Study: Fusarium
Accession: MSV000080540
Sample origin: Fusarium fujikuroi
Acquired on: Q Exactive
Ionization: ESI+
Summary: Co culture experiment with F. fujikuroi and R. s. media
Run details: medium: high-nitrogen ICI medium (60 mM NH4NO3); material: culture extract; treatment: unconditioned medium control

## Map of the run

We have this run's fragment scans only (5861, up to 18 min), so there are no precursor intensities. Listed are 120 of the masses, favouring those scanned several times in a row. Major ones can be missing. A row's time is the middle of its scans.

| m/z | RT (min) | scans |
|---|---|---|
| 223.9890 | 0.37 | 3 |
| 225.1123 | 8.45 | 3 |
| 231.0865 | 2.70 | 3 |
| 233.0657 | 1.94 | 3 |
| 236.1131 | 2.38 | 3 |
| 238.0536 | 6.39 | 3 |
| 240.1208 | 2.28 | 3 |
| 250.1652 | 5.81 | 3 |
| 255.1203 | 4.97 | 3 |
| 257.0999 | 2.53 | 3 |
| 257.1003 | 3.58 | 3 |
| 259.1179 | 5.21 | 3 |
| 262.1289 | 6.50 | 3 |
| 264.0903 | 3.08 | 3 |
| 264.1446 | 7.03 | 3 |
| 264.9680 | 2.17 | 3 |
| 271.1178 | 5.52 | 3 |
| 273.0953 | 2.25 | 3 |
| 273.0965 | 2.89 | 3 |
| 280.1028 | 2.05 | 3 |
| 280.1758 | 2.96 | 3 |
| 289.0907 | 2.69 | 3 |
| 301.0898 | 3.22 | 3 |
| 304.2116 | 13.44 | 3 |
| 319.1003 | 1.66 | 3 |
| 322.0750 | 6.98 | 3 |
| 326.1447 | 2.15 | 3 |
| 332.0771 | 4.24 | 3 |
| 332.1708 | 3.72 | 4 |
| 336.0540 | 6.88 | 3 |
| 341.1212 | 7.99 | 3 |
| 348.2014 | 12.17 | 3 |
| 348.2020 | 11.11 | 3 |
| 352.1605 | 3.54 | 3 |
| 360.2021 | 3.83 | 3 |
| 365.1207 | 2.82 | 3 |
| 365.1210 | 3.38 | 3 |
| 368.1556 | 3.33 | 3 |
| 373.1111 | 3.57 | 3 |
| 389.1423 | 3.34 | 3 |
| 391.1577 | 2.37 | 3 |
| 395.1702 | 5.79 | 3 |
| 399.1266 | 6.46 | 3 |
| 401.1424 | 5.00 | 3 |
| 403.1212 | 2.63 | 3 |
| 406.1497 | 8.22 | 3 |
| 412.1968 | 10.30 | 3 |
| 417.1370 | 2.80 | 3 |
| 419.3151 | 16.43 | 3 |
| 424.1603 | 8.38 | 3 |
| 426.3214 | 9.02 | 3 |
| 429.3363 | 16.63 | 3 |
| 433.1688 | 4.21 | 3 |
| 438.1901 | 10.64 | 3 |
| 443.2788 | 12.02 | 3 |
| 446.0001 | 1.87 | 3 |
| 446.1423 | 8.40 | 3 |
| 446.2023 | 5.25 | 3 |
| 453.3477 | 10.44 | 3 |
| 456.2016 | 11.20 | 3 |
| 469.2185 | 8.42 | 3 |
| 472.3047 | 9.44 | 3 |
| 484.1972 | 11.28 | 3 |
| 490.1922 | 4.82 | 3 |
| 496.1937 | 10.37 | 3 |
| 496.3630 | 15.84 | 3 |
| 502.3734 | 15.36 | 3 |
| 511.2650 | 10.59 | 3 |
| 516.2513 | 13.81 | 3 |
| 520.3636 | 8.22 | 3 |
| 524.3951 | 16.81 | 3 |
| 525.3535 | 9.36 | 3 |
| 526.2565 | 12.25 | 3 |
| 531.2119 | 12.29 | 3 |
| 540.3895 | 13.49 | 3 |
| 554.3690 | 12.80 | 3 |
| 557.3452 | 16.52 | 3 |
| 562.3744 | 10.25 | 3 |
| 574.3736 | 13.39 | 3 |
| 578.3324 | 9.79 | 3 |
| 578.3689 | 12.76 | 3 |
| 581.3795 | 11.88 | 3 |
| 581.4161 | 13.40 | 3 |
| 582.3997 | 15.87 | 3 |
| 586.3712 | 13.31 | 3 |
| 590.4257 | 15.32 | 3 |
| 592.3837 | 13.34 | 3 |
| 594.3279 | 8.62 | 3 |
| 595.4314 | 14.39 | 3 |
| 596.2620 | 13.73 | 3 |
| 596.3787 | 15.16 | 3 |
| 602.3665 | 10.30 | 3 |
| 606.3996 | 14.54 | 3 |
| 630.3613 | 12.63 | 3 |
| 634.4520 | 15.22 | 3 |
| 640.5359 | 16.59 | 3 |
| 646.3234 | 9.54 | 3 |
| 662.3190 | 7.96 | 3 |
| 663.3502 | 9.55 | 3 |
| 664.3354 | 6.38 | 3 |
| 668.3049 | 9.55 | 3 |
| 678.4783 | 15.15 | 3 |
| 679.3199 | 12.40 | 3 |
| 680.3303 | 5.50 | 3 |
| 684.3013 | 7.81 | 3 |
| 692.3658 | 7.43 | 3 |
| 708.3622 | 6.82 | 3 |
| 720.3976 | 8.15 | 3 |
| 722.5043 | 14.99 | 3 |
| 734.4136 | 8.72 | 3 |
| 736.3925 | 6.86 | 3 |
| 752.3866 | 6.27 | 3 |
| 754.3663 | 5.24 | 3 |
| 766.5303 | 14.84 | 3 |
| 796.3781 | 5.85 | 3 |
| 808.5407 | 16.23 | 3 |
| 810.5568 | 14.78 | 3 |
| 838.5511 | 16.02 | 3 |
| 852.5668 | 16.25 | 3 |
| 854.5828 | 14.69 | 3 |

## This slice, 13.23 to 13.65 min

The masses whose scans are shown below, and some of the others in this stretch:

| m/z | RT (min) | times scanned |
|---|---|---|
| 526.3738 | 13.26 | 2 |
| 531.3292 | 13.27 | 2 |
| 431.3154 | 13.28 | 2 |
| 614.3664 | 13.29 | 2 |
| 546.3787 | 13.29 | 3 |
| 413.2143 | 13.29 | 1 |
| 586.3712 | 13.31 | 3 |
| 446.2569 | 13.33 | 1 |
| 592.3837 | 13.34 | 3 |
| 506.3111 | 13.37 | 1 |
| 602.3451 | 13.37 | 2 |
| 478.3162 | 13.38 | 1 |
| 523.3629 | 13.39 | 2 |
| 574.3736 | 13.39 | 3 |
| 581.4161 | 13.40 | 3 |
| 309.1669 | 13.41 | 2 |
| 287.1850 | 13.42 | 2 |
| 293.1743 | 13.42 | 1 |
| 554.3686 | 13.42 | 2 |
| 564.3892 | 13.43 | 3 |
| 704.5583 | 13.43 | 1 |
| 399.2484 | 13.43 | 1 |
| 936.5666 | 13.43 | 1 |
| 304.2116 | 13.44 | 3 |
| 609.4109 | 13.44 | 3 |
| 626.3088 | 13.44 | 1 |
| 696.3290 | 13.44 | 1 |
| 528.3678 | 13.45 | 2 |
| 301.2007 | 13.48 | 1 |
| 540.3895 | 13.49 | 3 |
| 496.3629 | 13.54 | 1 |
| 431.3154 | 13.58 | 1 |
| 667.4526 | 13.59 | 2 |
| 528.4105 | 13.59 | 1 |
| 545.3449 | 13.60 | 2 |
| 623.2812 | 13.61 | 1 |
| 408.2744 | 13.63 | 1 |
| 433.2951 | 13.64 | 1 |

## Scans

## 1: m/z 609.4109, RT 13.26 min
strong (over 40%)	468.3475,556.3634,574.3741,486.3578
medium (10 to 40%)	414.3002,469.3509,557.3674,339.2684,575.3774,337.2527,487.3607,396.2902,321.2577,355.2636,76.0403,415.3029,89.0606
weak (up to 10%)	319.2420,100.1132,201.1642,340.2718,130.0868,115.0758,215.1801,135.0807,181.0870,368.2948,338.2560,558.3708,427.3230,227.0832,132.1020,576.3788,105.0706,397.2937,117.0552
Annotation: Ion C33H57N2O8+, likely [M+NH4]+ of C33H53NO8; structure open. Estimated probability 0.82.
Peaks: 76.0403 = C2H6NO2+; 100.1132 = C6H14N+; 105.0706 = C8H9+; 115.0758 = C6H11O2+; 117.0552 = C5H9O3+; 130.0868 = C6H12NO2+; 132.1020 = C6H14NO2+; 135.0807 = C9H11O+; 181.0870 = C10H13O3+; 201.1642 = C15H21+; 215.1801 = C16H23+; 227.0832 = C13H11N2O2+; 319.2420 = C24H31+; 321.2577 = C24H33+; 339.2684 = C24H35O+; 355.2636 = C24H35O2+; 368.2948 = C25H38NO+; 414.3002 = C26H40NO3+ (C7H17NO5 lost); 427.3230 = C28H43O3+ (C5H14N2O5 lost); 468.3475 = C30H46NO3+; 486.3578 = C30H48NO4+ (C3H9NO4 lost); 556.3634 = C33H50NO6+ (2 H2O + NH3 lost); 574.3741 = C33H52NO7+ (H2O + NH3 lost)
Candidates for C33H53NO8 [M+NH4]+, with the chance of each: CC(CCC(=O)NCC(=O)O)C1CCC2C3CCC4CC(OC(=O)CCCCCC(=O)O)CCC4(C)C3CC(O)C12C (in silico) 5%; CC(CCC(=O)NCC(=O)O)C1CCC2C3C(O)CC4CC(OC(=O)CCCCCC(=O)O)CCC4(C)C3CCC12C (in silico) 5%; not listed 90%

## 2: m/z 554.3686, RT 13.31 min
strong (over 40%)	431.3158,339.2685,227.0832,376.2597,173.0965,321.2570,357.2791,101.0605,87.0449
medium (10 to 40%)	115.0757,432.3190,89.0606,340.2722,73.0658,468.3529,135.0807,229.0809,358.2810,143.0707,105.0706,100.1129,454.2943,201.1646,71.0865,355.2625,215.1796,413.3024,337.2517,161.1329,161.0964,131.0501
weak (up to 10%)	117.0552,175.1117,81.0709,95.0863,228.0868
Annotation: Ion formula probably C30H52NO8+. Estimated probability 0.75.
Peaks: 71.0865 = C5H11+; 73.0658 = C4H9O+; 81.0709 = C6H9+; 87.0449 = C4H7O2+; 95.0863 = C7H11+; 101.0605 = C5H9O2+; 105.0706 = C8H9+; 115.0757 = C6H11O2+; 117.0552 = C5H9O3+; 131.0501 = C9H7O+; 135.0807 = C9H11O+; 161.0964 = C11H13O+; 161.1329 = C12H17+; 173.0965 = C12H13O+; 175.1117 = C12H15O+; 201.1646 = C15H21+; 215.1796 = C16H23+; 357.2791 = C24H37O2+ (C6H15NO6 lost); 431.3158 = C27H43O4+ (C3H9NO4 lost)

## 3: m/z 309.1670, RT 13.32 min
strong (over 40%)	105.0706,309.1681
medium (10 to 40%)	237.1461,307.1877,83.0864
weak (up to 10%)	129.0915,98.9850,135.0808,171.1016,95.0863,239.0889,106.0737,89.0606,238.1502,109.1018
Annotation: Ion C15H26NaO5+, likely [M+Na]+ of C15H26O5; structure open. This ion alone may not settle the call. Estimated probability 0.86.
Peaks: 83.0864 = C6H11+; 89.0606 = C4H9O2+; 95.0863 = C7H11+; 105.0706 = C8H9+; 109.1018 = C8H13+; 129.0915 = C7H13O2+ (C8H13NaO3 lost); 135.0808 = C9H11O+; 171.1016 = C9H15O3+ (C6H11NaO2 lost); 237.1461 = C12H22NaO3+ (C3H4O2 lost); 239.0889 = C10H16NaO5+ (C5H10 lost); 309.1681 = C15H26NaO5+ (precursor)

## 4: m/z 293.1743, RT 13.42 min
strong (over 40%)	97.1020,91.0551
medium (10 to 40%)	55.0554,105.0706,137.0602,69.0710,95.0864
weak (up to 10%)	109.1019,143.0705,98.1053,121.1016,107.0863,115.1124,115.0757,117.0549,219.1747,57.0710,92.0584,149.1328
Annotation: Ion C17H25O4+, likely [M+H]+ of C17H24O4; structure open. Estimated probability 0.98.
Peaks: 57.0710 = C4H9+; 69.0710 = C5H9+; 91.0551 = C7H7+; 95.0864 = C7H11+ (C10H14O4 lost); 97.1020 = C7H13+ (C10H12O4 lost); 105.0706 = C8H9+ (C9H16O4 lost); 107.0863 = C8H11+ (C9H14O4 lost); 109.1019 = C8H13+ (C9H12O4 lost); 115.0757 = C6H11O2+ (C11H14O2 lost); 115.1124 = C7H15O+ (C10H10O3 lost); 117.0549 = C5H9O3+ (C12H16O lost); 121.1016 = C9H13+ (C8H12O4 lost); 137.0602 = C8H9O2+ (C9H16O2 lost); 149.1328 = C11H17+ (C6H8O4 lost); 219.1747 = C15H23O+ (C2H2O3 lost)

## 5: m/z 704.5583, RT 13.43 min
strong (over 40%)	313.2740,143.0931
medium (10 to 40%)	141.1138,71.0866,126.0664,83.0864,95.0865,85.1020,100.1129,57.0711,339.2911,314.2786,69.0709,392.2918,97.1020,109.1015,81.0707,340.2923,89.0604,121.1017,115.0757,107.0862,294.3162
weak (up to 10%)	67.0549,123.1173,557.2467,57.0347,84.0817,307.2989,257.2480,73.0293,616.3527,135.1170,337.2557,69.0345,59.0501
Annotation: Probably PE O-34:1, C39H78NO7P, as [M+H]+. Estimated probability 0.74.
Peaks: 59.0501 = C3H7O+; 67.0549 = C5H7+; 69.0345 = C4H5O+; 69.0709 = C5H9+; 71.0866 = C5H11+; 73.0293 = C3H5O2+; 81.0707 = C6H9+; 83.0864 = C6H11+; 84.0817 = C5H10N+; 85.1020 = C6H13+; 95.0865 = C7H11+; 97.1020 = C7H13+; 100.1129 = C6H14N+; 107.0862 = C8H11+; 109.1015 = C8H13+; 115.0757 = C6H11O2+; 121.1017 = C9H13+; 123.1173 = C9H15+; 135.1170 = C10H15+; 257.2480 = C16H33O2+; 294.3162 = C20H40N+; 307.2989 = C21H39O+; 313.2740 = C19H37O3+; 339.2911 = C21H39O3+; 392.2918 = C20H43NO4P+

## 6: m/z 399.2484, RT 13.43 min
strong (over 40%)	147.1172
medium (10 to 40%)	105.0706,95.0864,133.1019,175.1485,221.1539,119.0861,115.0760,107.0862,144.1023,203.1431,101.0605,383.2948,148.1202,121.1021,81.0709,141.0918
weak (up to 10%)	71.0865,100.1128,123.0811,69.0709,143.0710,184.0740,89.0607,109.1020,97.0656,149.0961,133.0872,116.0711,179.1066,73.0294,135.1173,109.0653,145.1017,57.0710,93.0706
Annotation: Ion formula probably C20H35N2O6+. This ion alone may not settle the call. Estimated probability 0.81.
Peaks: 57.0710 = C4H9+; 69.0709 = C5H9+; 71.0865 = C5H11+; 73.0294 = C3H5O2+; 81.0709 = C6H9+; 89.0607 = C4H9O2+; 93.0706 = C7H9+; 95.0864 = C7H11+; 97.0656 = C6H9O+; 100.1128 = C6H14N+; 101.0605 = C5H9O2+; 105.0706 = C8H9+; 107.0862 = C8H11+; 109.0653 = C7H9O+; 109.1020 = C8H13+; 115.0760 = C6H11O2+; 116.0711 = C5H10NO2+; 119.0861 = C9H11+; 121.1021 = C9H13+; 123.0811 = C8H11O+; 133.0872 = C6H13O3+; 133.1019 = C10H13+; 135.1173 = C10H15+; 141.0918 = C8H13O2+; 144.1023 = C7H14NO2+; 145.1017 = C11H13+; 147.1172 = C11H15+; 149.0961 = C10H13O+; 175.1485 = C13H19+; 179.1066 = C11H15O2+; 203.1431 = C14H19O+ (C6H16N2O5 lost); 221.1539 = C14H21O2+ (C6H14N2O4 lost)

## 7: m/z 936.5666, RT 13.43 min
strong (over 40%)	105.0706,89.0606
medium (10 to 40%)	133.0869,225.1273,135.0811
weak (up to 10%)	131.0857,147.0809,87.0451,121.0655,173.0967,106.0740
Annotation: Ion formula probably C50H82NO15+. Estimated probability 0.53.
Peaks: 87.0451 = C4H7O2+; 89.0606 = C4H9O2+; 105.0706 = C8H9+; 121.0655 = C8H9O+; 131.0857 = C10H11+; 133.0869 = C6H13O3+; 135.0811 = C9H11O+; 147.0809 = C10H11O+; 173.0967 = C12H13O+; 225.1273 = C16H17O+

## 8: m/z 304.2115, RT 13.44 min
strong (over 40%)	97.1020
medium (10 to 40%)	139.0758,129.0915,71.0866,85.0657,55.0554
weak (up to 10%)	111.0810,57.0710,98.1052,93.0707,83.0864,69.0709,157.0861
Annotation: Comes out with scan 3, and together they fit one molecule, C15H26O5, as [M+Na]+ there and [M+NH4]+ here. That would make the ion C15H30NO5+.
Peaks: 57.0710 = C4H9+; 69.0709 = C5H9+; 71.0866 = C5H11+; 83.0864 = C6H11+; 85.0657 = C5H9O+; 93.0707 = C7H9+; 97.1020 = C7H13+; 111.0810 = C7H11O+ (C8H19NO4 lost); 129.0915 = C7H13O2+ (C8H17NO3 lost); 139.0758 = C8H11O2+; 157.0861 = C8H13O3+ (C7H17NO2 lost)

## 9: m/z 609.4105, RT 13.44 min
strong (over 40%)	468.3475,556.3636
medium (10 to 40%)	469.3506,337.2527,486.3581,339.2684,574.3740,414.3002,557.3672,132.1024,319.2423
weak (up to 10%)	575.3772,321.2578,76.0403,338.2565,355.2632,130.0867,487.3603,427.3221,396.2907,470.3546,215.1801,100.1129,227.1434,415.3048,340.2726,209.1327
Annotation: Ion C33H57N2O8+, likely [M+NH4]+ of C33H53NO8; structure open. Estimated probability 0.81.
Peaks: 76.0403 = C2H6NO2+; 100.1129 = C6H14N+; 130.0867 = C6H12NO2+; 132.1024 = C6H14NO2+; 209.1327 = C16H17+; 215.1801 = C16H23+; 227.1434 = C16H19O+; 319.2423 = C24H31+; 321.2578 = C24H33+; 339.2684 = C24H35O+; 355.2632 = C24H35O2+; 414.3002 = C26H40NO3+ (C7H17NO5 lost); 427.3221 = C28H43O3+ (C5H14N2O5 lost); 468.3475 = C30H46NO3+; 486.3581 = C30H48NO4+ (C3H9NO4 lost); 556.3636 = C33H50NO6+ (2 H2O + NH3 lost); 574.3740 = C33H52NO7+ (H2O + NH3 lost)
Candidates for C33H53NO8 [M+NH4]+, with the chance of each: CC(CCC(=O)NCC(=O)O)C1CCC2C3CCC4CC(OC(=O)CCCCCC(=O)O)CCC4(C)C3CC(O)C12C (in silico) 5%; CC(CCC(=O)NCC(=O)O)C1CCC2C3C(O)CC4CC(OC(=O)CCCCCC(=O)O)CCC4(C)C3CCC12C (in silico) 5%; not listed 90%

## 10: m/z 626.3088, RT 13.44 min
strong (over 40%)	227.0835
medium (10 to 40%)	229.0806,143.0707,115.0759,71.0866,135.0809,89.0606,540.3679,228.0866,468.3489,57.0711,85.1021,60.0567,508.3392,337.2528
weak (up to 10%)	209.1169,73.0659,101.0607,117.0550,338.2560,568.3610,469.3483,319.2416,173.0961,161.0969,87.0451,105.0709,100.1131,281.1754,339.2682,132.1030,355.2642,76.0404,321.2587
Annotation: Small ions: 135.0809 C9H11O+, 117.0550 C5H9O3+, 115.0759 C6H11O2+, 101.0607 C5H9O2+, 89.0606 C4H9O2+, 85.1021 C6H13+. Ranked ion formulas (unconfirmed): C31H49NO10P+, score 0.42.

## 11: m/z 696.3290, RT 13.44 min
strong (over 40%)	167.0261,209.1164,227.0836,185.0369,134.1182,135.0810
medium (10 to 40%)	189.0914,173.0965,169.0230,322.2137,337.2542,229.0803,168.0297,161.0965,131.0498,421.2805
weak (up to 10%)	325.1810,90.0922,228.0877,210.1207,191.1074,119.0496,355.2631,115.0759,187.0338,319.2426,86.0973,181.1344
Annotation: Ion formula probably C39H51ClNO8+. Estimated probability 0.85.
Peaks: 115.0759 = C6H11O2+; 119.0496 = C8H7O+; 131.0498 = C9H7O+; 135.0810 = C9H11O+; 161.0965 = C11H13O+; 167.0261 = C9H8ClO+; 173.0965 = C12H13O+; 185.0369 = C9H10ClO2+; 189.0914 = C12H13O2+; 191.1074 = C12H15O2+; 227.0836 = C12H16ClO2+; 319.2426 = C24H31+; 322.2137 = C16H33ClNO3+; 325.1810 = C21H25O3+; 337.2542 = C24H33O+; 355.2631 = C24H35O2+; 421.2805 = C21H41O8+

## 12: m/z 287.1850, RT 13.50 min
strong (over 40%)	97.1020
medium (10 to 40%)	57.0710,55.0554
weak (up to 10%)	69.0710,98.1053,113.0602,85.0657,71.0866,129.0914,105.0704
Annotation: Appears at about the same time as scan 3, and together they fit one molecule, C15H26O5, as [M+Na]+ there and [M+H]+ here. So this ion is probably C15H27O5+.
Peaks: 57.0710 = C4H9+; 69.0710 = C5H9+; 71.0866 = C5H11+; 85.0657 = C5H9O+; 97.1020 = C7H13+ (C8H14O5 lost); 105.0704 = C8H9+; 113.0602 = C6H9O2+ (C9H18O3 lost); 129.0914 = C7H13O2+ (C8H14O3 lost)

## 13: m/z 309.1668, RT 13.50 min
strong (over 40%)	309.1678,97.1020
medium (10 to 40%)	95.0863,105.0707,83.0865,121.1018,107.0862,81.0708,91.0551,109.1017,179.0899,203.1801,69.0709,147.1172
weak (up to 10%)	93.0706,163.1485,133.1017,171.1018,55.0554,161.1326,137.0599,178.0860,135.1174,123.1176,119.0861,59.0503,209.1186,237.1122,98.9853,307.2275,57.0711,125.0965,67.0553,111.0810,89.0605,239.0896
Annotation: Ion formula probably C15H26NaO5+. This ion alone may not settle the call. Estimated probability 0.80.
Peaks: 67.0553 = C5H7+; 69.0709 = C5H9+; 81.0708 = C6H9+; 83.0865 = C6H11+; 89.0605 = C4H9O2+; 91.0551 = C7H7+; 93.0706 = C7H9+; 95.0863 = C7H11+; 97.1020 = C7H13+; 105.0707 = C8H9+; 107.0862 = C8H11+; 109.1017 = C8H13+; 111.0810 = C7H11O+ (C8H15NaO4 lost); 119.0861 = C9H11+; 121.1018 = C9H13+ (C6H13NaO5 lost); 123.1176 = C9H15+ (C6H11NaO5 lost); 125.0965 = C8H13O+ (C7H13NaO4 lost); 133.1017 = C10H13+; 135.1174 = C10H15+ (C5H11NaO5 lost); 137.0599 = C8H9O2+; 147.1172 = C11H15+; 161.1326 = C12H17+; 163.1485 = C12H19+ (C3H7NaO5 lost); 171.1018 = C9H15O3+ (C6H11NaO2 lost); 209.1186 = C12H17O3+; 239.0896 = C10H16NaO5+ (C5H10 lost); 309.1678 = C15H26NaO5+ (precursor)

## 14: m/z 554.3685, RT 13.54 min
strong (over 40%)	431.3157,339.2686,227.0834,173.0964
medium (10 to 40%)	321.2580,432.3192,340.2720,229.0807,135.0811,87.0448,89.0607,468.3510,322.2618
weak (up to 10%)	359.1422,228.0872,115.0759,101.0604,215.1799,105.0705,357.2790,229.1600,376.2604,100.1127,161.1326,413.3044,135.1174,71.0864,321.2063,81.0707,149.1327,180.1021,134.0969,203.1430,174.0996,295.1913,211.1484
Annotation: Ion formula probably C30H52NO8+. A better scan would help confirm this.

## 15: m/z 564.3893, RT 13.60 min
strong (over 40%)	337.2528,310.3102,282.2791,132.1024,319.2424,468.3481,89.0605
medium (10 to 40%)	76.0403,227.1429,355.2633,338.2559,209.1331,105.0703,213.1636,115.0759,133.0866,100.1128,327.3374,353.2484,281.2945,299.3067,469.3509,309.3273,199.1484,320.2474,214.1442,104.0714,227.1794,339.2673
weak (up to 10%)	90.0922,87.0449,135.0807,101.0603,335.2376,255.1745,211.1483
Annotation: Ion C32H54NO7+, likely [M+H]+ of C32H53NO7; structure open. Estimated probability 0.93. Likely class: Steroids and steroid derivatives.
Peaks: 76.0403 = C2H6NO2+; 87.0449 = C4H7O2+; 90.0922 = C4H12NO+; 100.1128 = C6H14N+; 101.0603 = C5H9O2+; 104.0714 = C4H10NO2+; 105.0703 = C8H9+; 115.0759 = C6H11O2+; 132.1024 = C6H14NO2+; 135.0807 = C9H11O+; 199.1484 = C15H19+; 209.1331 = C16H17+; 211.1483 = C16H19+; 213.1636 = C16H21+; 214.1442 = C11H20NO3+; 227.1429 = C16H19O+; 227.1794 = C17H23+; 255.1745 = C18H23O+; 282.2791 = C18H36NO+; 310.3102 = C20H40NO+; 355.2633 = C24H35O2+; 468.3481 = C30H46NO3+

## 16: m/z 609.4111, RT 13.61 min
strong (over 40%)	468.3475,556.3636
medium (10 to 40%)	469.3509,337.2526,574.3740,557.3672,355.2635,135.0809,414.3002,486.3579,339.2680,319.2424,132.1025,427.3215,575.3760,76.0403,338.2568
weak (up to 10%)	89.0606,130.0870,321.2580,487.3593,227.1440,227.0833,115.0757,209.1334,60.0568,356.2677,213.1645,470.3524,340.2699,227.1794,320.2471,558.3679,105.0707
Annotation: Ion C33H57N2O8+, likely [M+NH4]+ of C33H53NO8; structure open. Estimated probability 0.82.
Peaks: 76.0403 = C2H6NO2+; 105.0707 = C8H9+; 115.0757 = C6H11O2+; 130.0870 = C6H12NO2+; 132.1025 = C6H14NO2+; 135.0809 = C9H11O+; 209.1334 = C16H17+; 213.1645 = C16H21+; 227.0833 = C13H11N2O2+; 227.1440 = C16H19O+; 227.1794 = C17H23+; 319.2424 = C24H31+; 321.2580 = C24H33+; 339.2680 = C24H35O+; 355.2635 = C24H35O2+; 414.3002 = C26H40NO3+ (C7H17NO5 lost); 427.3215 = C28H43O3+ (C5H14N2O5 lost); 468.3475 = C30H46NO3+; 486.3579 = C30H48NO4+ (C3H9NO4 lost); 556.3636 = C33H50NO6+ (2 H2O + NH3 lost); 574.3740 = C33H52NO7+ (H2O + NH3 lost)
Candidates for C33H53NO8 [M+NH4]+, with the chance of each: CC(CCC(=O)NCC(=O)O)C1CCC2C3CCC4CC(OC(=O)CCCCCC(=O)O)CCC4(C)C3CC(O)C12C (in silico) 5%; CC(CCC(=O)NCC(=O)O)C1CCC2C3C(O)CC4CC(OC(=O)CCCCCC(=O)O)CCC4(C)C3CCC12C (in silico) 5%; not listed 90%

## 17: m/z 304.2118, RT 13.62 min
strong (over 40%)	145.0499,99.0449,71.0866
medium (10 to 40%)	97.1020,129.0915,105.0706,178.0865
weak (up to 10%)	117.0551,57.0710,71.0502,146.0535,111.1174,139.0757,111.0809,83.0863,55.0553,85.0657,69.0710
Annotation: This mass peaks at the same time as that of scan 3, and together they fit one molecule, C15H26O5, as [M+Na]+ there and [M+NH4]+ here. That would make the ion C15H30NO5+.
Peaks: 55.0553 = C4H7+; 69.0710 = C5H9+; 71.0502 = C4H7O+; 71.0866 = C5H11+; 83.0863 = C6H11+; 85.0657 = C5H9O+; 97.1020 = C7H13+; 99.0449 = C5H7O2+; 105.0706 = C8H9+; 111.0809 = C7H11O+ (C8H19NO4 lost); 111.1174 = C8H15+ (C7H15NO5 lost); 117.0551 = C5H9O3+ (C10H21NO2 lost); 129.0915 = C7H13O2+ (C8H17NO3 lost); 139.0757 = C8H11O2+; 145.0499 = C6H9O4+ (C9H21NO lost)

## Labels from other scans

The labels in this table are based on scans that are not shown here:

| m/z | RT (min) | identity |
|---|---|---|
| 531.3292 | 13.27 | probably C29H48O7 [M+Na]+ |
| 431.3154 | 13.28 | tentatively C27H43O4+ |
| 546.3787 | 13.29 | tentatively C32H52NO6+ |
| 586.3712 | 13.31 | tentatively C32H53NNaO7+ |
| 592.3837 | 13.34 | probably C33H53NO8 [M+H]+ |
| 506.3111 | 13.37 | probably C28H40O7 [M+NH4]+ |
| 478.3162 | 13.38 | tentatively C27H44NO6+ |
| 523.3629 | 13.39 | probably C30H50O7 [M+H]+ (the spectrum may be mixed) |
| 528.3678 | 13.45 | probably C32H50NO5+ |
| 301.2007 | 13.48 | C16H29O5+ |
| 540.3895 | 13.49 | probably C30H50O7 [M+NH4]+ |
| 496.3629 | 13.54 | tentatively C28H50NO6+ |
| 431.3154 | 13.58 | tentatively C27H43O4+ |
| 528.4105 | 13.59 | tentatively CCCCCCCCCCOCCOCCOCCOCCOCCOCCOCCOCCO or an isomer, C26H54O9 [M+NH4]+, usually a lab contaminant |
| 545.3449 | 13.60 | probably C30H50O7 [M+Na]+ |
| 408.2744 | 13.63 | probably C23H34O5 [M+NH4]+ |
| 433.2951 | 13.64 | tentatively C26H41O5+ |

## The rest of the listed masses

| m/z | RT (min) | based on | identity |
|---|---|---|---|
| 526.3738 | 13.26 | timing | probably [M+NH4]+ of the molecule that gives 531.3292 (C29H48O7) |
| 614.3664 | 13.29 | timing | probably [M+Na]+ of the molecule that gives 592.3837 (C33H53NO8) |
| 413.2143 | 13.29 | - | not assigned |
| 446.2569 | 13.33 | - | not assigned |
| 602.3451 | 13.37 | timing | probably [M+K]+ of the molecule that gives 564.3892 (C32H53NO7) |
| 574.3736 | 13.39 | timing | probably [M+H-H2O]+ of the molecule that gives 609.4109 (C33H53NO8) |
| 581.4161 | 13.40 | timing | probably [M+NH4]+ of the molecule that gives 564.3892 (C32H53NO7) |
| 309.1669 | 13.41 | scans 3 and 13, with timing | probably [M+Na]+ of the molecule that gives 304.2116 (C15H26O5) |
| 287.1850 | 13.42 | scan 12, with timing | probably [M+H]+ of the molecule that gives 304.2116 (C15H26O5) |
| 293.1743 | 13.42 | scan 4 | probably C17H24O4 [M+H]+ |
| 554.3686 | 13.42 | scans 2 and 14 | tentatively C30H52NO8+ |
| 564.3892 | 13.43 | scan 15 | probably C32H53NO7 [M+H]+ |
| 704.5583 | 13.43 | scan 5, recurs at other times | likely PE O-34:1, C39H78NO7P [M+H]+ (perhaps background, or a peak's tail) |
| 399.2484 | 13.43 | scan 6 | tentatively C20H35N2O6+ |
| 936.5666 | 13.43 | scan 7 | tentatively C50H82NO15+ |
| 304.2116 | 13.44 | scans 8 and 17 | probably C15H26O5 [M+NH4]+ |
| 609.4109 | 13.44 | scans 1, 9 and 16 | probably C33H53NO8 [M+NH4]+ |
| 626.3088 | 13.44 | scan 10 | not assigned |
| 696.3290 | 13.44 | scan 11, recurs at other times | tentatively C39H51ClNO8+ (perhaps background, or a peak's tail) |
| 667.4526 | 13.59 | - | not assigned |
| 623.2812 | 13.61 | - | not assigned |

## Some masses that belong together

- At 13.27 min, 2 masses probably come from one molecule, C29H48O7: 531.3292 [M+Na]+ and 526.3738 [M+NH4]+.
- At 13.34 min, 2 masses probably come from one molecule, C33H53NO8: 592.3837 [M+H]+ and 614.3664 [M+Na]+.
- At 13.43 min, 3 masses probably come from one molecule, C32H53NO7: 564.3892 [M+H]+, 581.4161 [M+NH4]+ and 602.3451 [M+K]+.
- At 13.44 min, 3 masses probably come from one molecule, C15H26O5: 304.2116 [M+NH4]+, 287.1850 [M+H]+ and 309.1669 [M+Na]+.
- At 13.44 min, 2 masses probably come from one molecule, C33H53NO8: 609.4109 [M+NH4]+ and 574.3736 [M+H-H2O]+.